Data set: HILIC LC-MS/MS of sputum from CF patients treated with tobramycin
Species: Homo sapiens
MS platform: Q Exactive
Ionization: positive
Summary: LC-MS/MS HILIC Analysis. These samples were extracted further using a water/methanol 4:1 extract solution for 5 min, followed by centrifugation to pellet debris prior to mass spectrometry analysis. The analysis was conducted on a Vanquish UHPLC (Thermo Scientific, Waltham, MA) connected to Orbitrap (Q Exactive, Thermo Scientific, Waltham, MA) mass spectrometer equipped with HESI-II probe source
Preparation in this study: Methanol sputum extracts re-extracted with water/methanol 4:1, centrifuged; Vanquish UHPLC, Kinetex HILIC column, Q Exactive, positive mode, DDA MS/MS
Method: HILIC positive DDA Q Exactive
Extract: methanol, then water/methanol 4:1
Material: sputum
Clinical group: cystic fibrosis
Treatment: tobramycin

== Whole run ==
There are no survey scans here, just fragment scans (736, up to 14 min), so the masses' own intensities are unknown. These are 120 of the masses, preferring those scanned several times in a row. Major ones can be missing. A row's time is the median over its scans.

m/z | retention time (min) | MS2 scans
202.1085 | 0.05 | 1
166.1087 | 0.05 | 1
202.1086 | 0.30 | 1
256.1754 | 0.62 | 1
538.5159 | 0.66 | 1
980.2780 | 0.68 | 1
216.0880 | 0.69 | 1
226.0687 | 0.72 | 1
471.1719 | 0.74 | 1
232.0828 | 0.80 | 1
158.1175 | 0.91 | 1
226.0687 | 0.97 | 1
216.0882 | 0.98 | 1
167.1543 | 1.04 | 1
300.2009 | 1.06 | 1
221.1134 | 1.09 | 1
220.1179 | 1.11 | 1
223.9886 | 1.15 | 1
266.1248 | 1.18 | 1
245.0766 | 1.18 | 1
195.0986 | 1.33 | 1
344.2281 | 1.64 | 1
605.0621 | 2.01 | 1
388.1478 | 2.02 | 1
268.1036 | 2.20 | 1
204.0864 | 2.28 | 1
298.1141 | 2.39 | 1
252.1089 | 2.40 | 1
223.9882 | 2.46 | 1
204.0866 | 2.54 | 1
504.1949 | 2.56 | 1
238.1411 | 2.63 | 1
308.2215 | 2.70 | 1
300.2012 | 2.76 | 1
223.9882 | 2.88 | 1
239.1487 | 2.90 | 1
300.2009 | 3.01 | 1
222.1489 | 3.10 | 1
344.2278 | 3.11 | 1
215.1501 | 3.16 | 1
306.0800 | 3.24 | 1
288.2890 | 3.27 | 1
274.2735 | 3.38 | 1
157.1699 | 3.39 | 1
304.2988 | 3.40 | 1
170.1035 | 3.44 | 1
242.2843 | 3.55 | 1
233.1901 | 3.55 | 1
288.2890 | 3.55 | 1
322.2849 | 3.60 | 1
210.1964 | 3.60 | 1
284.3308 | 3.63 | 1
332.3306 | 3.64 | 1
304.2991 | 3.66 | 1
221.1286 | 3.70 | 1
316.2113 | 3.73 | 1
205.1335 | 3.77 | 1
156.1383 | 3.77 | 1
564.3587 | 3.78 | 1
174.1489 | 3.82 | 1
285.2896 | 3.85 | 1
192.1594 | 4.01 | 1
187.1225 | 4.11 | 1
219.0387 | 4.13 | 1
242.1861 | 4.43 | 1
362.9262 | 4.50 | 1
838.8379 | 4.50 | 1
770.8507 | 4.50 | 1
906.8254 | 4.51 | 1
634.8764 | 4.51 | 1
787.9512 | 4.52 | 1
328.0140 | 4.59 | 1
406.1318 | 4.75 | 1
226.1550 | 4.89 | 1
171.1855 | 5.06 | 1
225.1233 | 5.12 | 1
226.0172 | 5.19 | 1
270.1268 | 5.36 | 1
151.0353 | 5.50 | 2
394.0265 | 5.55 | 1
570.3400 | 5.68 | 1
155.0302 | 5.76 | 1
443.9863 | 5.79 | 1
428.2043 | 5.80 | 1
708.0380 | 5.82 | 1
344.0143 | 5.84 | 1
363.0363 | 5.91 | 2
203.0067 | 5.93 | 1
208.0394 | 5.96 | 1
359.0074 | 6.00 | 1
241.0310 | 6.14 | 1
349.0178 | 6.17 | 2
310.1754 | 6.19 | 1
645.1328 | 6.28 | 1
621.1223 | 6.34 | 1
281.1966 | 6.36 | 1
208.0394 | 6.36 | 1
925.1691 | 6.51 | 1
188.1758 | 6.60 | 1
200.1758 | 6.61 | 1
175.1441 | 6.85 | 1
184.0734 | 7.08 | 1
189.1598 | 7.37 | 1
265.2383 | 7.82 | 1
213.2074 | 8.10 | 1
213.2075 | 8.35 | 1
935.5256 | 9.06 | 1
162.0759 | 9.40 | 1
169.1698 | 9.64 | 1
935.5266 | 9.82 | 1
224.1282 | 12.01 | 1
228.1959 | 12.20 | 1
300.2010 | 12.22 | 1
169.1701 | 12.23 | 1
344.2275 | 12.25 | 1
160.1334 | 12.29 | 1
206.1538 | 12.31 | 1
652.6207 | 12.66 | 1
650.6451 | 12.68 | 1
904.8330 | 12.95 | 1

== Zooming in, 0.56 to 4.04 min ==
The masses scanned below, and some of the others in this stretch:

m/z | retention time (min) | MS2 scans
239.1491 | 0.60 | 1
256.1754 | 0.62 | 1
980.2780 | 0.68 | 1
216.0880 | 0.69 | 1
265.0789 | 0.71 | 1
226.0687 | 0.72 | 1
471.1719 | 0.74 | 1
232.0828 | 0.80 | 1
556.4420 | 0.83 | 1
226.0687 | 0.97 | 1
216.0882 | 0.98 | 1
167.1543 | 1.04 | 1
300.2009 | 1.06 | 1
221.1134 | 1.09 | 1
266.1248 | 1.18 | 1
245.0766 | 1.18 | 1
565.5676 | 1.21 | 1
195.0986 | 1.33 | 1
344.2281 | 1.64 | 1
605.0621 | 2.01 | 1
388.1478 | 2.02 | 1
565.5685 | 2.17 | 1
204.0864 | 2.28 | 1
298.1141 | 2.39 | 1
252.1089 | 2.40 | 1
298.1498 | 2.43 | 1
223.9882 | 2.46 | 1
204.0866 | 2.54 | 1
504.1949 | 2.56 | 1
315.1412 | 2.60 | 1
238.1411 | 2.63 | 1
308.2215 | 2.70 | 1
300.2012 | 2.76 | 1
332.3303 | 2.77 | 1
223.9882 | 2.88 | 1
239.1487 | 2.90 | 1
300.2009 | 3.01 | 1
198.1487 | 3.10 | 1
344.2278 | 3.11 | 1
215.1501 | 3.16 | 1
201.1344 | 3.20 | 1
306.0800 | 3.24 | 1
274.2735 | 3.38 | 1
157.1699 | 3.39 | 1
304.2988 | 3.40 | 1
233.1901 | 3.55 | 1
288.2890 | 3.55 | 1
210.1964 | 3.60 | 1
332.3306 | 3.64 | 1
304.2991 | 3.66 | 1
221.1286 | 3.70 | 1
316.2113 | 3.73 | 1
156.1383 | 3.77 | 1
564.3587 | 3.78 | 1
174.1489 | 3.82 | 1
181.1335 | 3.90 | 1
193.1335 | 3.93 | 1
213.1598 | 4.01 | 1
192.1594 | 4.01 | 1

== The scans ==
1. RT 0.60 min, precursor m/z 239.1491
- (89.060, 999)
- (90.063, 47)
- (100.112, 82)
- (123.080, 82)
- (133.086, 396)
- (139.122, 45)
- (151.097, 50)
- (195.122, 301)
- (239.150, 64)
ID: [M+H]+ of C10H22O6; probably pentaethylene glycol, OCCOCCOCCOCCOCCO or a near isomer. Class: Organooxygen compounds.
Annotated peaks: m/z 89.060 C4H9O2+; m/z 123.080 C8H11O+; m/z 133.086 C6H13O3+; m/z 151.097 C6H15O4+; m/z 195.122 C8H19O5+; m/z 239.150 precursor
Ranked candidates for C10H22O6 [M+H]+: pentaethylene glycol, OCCOCCOCCOCCOCCO (0.43); not listed (0.57)

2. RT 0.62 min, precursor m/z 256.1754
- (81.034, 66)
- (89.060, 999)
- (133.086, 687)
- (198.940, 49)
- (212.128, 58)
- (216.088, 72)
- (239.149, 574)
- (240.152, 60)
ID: Elutes with scan 1, and together they fit one molecule, C10H22O6, as [M+H]+ there and [M+NH4]+ here. [M+NH4]+ of C10H22O6; best candidate, uncertain: pentaethylene glycol, OCCOCCOCCOCCOCCO. Class: Organooxygen compounds.
Annotated peaks: m/z 81.034 C5H5O+; m/z 89.060 C4H9O2+; m/z 133.086 C6H13O3+; m/z 239.149 C10H23O6+
Ranked candidates for C10H22O6 [M+NH4]+: pentaethylene glycol, OCCOCCOCCOCCOCCO (0.52); not listed (0.48)

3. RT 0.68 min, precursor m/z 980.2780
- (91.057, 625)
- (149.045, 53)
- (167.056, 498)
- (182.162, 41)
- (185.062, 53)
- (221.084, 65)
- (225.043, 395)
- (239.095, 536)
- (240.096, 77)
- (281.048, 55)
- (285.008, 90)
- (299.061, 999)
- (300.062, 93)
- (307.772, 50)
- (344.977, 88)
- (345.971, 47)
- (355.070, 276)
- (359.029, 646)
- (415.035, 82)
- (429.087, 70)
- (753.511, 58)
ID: Reads as siloxane background ion.

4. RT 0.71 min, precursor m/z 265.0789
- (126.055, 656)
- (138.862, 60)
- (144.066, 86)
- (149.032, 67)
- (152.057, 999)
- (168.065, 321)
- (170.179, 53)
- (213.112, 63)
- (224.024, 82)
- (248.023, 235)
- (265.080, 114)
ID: Ion formula probably C10H14N2NaO5+. This ion alone may not settle the call.

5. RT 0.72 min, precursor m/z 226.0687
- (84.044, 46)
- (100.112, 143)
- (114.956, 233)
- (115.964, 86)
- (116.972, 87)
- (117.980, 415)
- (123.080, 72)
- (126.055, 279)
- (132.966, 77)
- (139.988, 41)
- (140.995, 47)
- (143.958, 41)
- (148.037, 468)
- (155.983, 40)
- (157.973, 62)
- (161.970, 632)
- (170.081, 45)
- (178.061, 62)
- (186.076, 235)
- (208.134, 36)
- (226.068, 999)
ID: The ion is C8H13NNaO5+. This ion alone may not settle the call.

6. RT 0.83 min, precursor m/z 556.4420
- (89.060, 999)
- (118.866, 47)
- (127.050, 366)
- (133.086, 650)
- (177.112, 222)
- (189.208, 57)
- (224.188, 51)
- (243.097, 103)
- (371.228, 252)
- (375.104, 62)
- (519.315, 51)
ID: [M+NH4]+ of C28H58O9; probably Octaethylene glycol monododecyl ether, CCCCCCCCCCCCOCCOCCOCCOCCOCCOCCOCCOCCO or a near isomer. Class: Organooxygen compounds.
Annotated peaks: m/z 89.060 C4H9O2+; m/z 133.086 C6H13O3+; m/z 177.112 C8H17O4+; m/z 371.228 C16H35O9+

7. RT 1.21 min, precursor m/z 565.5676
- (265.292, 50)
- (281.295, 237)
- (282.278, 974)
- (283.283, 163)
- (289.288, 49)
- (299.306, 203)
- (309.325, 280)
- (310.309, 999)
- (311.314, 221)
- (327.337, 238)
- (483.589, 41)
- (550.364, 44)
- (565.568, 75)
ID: Ion C36H73N2O2+, likely [M+H]+ of C36H72N2O2; structure open.

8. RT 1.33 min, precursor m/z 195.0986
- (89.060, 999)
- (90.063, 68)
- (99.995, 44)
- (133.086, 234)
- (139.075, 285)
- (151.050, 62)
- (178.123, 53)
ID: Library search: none. No confident formula. Fragments with one fitting formula: 133.086 C6H13O3+, 89.060 C4H9O2+. Possible markers: 133.086 (polyethylene glycol unit), 89.060 (polyethylene glycol unit).

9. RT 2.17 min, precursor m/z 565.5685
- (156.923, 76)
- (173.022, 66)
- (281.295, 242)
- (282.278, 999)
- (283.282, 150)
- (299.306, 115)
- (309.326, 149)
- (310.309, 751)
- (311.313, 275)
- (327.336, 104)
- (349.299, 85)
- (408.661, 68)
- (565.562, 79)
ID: Ion formula probably C36H73N2O2+. This spectrum alone may not be enough to confirm it.

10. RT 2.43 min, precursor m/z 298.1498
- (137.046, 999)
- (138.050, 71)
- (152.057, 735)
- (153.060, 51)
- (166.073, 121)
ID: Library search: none. Tentative formulas, best first: C12H20N5O4+, score 0.09. Fragments with one fitting formula: 137.046 C5H5N4O+.

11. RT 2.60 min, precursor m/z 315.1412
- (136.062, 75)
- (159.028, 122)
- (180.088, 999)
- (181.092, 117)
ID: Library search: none. Tentative formulas, best first: C11H19N6O5+, score 0.12. Fragments with one fitting formula: 136.062 C5H6N5+.

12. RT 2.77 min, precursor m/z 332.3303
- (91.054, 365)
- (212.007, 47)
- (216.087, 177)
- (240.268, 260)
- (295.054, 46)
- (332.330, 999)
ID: Tentatively Benzyl-dimethyl-tetradecylammonium, CCCCCCCCCCCCCC[N+](C)(C)Cc1ccccc1 or a related isomer (C23H42N, [M]+). Class: Benzene and substituted derivatives.
Annotated peaks: m/z 91.054 C7H7+; m/z 240.268 C16H34N+; m/z 332.330 precursor

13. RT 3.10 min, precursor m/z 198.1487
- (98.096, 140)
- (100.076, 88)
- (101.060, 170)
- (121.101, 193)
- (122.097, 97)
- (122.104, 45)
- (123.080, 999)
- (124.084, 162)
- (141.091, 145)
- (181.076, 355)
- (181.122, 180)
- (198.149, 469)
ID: Ion C11H20NO2+, likely [M+H]+ of C11H19NO2; structure open.
Annotated peaks: m/z 98.096 C6H12N+; m/z 100.076 C5H10NO+; m/z 101.060 C5H9O2+; m/z 121.101 C9H13+; m/z 122.097 C8H12N+; m/z 123.080 C8H11O+; m/z 141.091 C8H13O2+; m/z 181.122 C11H17O2+; m/z 198.149 precursor

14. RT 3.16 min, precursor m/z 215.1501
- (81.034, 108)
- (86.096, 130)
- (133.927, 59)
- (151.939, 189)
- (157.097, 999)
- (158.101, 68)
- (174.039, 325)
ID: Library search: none. No confident formula. Fragments with one fitting formula: 157.097 C7H13N2O2+, 86.096 C5H12N+.

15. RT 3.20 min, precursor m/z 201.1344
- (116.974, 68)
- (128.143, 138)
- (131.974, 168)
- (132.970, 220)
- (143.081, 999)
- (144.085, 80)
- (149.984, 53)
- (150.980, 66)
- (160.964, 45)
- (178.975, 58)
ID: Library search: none. No confident formula. Fragments with one fitting formula: 143.081 C6H11N2O2+, 128.143 C8H18N+.

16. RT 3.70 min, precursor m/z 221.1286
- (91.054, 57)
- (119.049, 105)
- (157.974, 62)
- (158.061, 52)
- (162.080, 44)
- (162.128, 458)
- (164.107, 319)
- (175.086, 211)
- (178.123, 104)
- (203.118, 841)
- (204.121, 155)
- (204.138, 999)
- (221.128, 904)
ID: Ion C12H17N2O2+, likely [M+H]+ of C12H16N2O2; structure open.
Annotated peaks: m/z 91.054 C7H7+; m/z 119.049 C8H7O+; m/z 158.061 C10H8NO+; m/z 162.128 C11H16N+; m/z 164.107 C10H14NO+; m/z 175.086 C10H11N2O+; m/z 178.123 C11H16NO+; m/z 203.118 C12H15N2O+; m/z 221.128 precursor

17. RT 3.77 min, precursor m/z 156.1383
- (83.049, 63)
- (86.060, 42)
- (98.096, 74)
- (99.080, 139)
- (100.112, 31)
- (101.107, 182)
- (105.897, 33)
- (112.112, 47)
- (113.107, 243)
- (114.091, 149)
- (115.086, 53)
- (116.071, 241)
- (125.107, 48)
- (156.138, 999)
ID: Ion C9H18NO+, likely [M+H]+ of C9H17NO; structure open.

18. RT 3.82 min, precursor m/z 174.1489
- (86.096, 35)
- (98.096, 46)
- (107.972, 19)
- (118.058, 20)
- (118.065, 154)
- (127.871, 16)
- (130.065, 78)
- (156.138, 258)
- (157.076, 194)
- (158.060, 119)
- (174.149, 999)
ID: Ion formula probably C9H20NO2+.

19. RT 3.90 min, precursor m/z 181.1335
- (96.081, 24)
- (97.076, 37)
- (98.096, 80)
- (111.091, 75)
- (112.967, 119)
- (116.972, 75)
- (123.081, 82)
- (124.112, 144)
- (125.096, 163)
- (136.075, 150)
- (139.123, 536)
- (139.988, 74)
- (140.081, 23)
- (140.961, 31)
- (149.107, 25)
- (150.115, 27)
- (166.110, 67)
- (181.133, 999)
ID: Ion C10H17N2O+, likely [M+H]+ of C10H16N2O; structure open.
Annotated peaks: m/z 96.081 C6H10N+; m/z 97.076 C5H9N2+; m/z 98.096 C6H12N+; m/z 111.091 C6H11N2+; m/z 123.081 C8H11O+; m/z 124.112 C8H14N+; m/z 125.096 C8H13O+; m/z 136.075 C8H10NO+; m/z 139.123 C8H15N2+; m/z 149.107 C9H13N2+; m/z 166.110 C9H14N2O+•; m/z 181.133 precursor

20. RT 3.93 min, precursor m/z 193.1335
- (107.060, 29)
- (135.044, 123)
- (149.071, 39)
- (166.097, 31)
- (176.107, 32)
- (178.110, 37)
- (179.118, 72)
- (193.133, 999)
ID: The ion is C11H17N2O+.
Annotated peaks: m/z 107.060 C6H7N2+; m/z 149.071 C8H9N2O+; m/z 176.107 C11H14NO+; m/z 178.110 C10H14N2O+•; m/z 179.118 C10H15N2O+; m/z 193.133 precursor

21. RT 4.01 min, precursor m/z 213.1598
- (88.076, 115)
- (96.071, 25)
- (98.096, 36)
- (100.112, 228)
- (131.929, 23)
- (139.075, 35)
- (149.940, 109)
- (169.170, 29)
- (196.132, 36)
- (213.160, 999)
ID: Ion C11H21N2O2+, likely [M+H]+ of C11H20N2O2; structure open.
Annotated peaks: m/z 88.076 C4H10NO+; m/z 98.096 C6H12N+; m/z 100.112 C6H14N+; m/z 139.075 C8H11O2+; m/z 169.170 C10H21N2+; m/z 213.160 precursor

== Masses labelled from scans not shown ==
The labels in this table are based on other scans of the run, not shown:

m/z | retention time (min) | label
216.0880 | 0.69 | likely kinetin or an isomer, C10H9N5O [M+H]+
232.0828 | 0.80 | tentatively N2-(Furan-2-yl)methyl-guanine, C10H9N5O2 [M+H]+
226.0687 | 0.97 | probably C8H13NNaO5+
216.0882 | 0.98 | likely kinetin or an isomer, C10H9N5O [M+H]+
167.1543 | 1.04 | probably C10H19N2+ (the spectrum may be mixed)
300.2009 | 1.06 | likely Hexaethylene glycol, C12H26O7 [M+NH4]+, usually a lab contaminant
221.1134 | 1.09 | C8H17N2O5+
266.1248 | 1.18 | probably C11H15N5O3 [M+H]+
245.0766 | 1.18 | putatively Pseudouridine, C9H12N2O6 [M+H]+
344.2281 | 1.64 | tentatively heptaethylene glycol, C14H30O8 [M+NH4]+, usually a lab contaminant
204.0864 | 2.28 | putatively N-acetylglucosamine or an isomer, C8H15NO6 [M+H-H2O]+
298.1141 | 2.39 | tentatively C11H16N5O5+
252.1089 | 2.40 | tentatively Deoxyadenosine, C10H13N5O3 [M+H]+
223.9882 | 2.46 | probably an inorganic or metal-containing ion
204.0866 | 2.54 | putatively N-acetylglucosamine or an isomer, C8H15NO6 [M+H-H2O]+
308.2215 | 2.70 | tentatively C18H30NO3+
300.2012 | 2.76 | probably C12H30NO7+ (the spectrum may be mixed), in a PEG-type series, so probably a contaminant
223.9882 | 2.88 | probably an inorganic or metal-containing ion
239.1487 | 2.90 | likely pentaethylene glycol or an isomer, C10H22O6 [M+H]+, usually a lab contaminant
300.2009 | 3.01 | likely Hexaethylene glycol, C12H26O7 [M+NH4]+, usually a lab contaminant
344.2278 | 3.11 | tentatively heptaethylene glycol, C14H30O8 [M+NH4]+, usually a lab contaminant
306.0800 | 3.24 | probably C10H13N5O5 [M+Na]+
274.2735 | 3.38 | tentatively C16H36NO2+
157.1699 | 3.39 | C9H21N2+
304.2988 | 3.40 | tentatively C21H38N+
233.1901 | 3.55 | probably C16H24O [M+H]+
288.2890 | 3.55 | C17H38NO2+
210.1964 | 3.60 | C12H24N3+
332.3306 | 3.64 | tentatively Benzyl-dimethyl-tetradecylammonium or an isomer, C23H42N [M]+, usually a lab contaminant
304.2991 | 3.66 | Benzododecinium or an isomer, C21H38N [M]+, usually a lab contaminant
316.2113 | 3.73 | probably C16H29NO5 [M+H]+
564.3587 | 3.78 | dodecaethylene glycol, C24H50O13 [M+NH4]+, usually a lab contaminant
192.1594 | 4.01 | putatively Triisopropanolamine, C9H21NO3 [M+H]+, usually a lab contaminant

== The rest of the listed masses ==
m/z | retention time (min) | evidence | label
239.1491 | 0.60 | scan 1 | likely pentaethylene glycol or an isomer, C10H22O6 [M+H]+, usually a lab contaminant
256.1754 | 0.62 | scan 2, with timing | probably [M+NH4]+ of the molecule that gives 239.1491 (likely pentaethylene glycol or an isomer), usually a lab contaminant
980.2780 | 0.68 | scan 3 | probably a siloxane background ion
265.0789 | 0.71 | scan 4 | tentatively C10H14N2NaO5+
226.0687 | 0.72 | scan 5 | probably C8H13NNaO5+
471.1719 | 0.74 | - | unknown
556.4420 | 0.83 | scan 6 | likely Octaethylene glycol monododecyl ether or an isomer, C28H58O9 [M+NH4]+, usually a lab contaminant
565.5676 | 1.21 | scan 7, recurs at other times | probably C36H72N2O2 [M+H]+ (perhaps background, or a peak's tail)
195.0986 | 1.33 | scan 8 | unknown
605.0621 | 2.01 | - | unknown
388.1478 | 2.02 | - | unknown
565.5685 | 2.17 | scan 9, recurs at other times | tentatively C36H73N2O2+ (perhaps background, or a peak's tail)
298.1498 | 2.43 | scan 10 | unknown
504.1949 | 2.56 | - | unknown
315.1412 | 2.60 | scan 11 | unknown
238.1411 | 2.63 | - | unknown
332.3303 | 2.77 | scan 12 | tentatively Benzyl-dimethyl-tetradecylammonium or an isomer, C23H42N [M]+, usually a lab contaminant
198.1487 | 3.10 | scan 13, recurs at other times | probably C11H19NO2 [M+H]+ (perhaps background, or a peak's tail)
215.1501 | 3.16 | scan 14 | unknown
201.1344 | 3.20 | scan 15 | unknown
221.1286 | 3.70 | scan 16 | probably C12H16N2O2 [M+H]+
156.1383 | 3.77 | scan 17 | probably C9H17NO [M+H]+
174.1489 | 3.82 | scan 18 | tentatively C9H20NO2+
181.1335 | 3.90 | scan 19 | probably C10H16N2O [M+H]+
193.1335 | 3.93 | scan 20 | C11H17N2O+
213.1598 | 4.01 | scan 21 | probably C11H20N2O2 [M+H]+

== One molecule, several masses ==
- At 0.60 min, 2 masses probably come from one molecule, likely pentaethylene glycol or an isomer (C10H22O6), usually a lab contaminant: 239.1491 [M+H]+ and 256.1754 [M+NH4]+.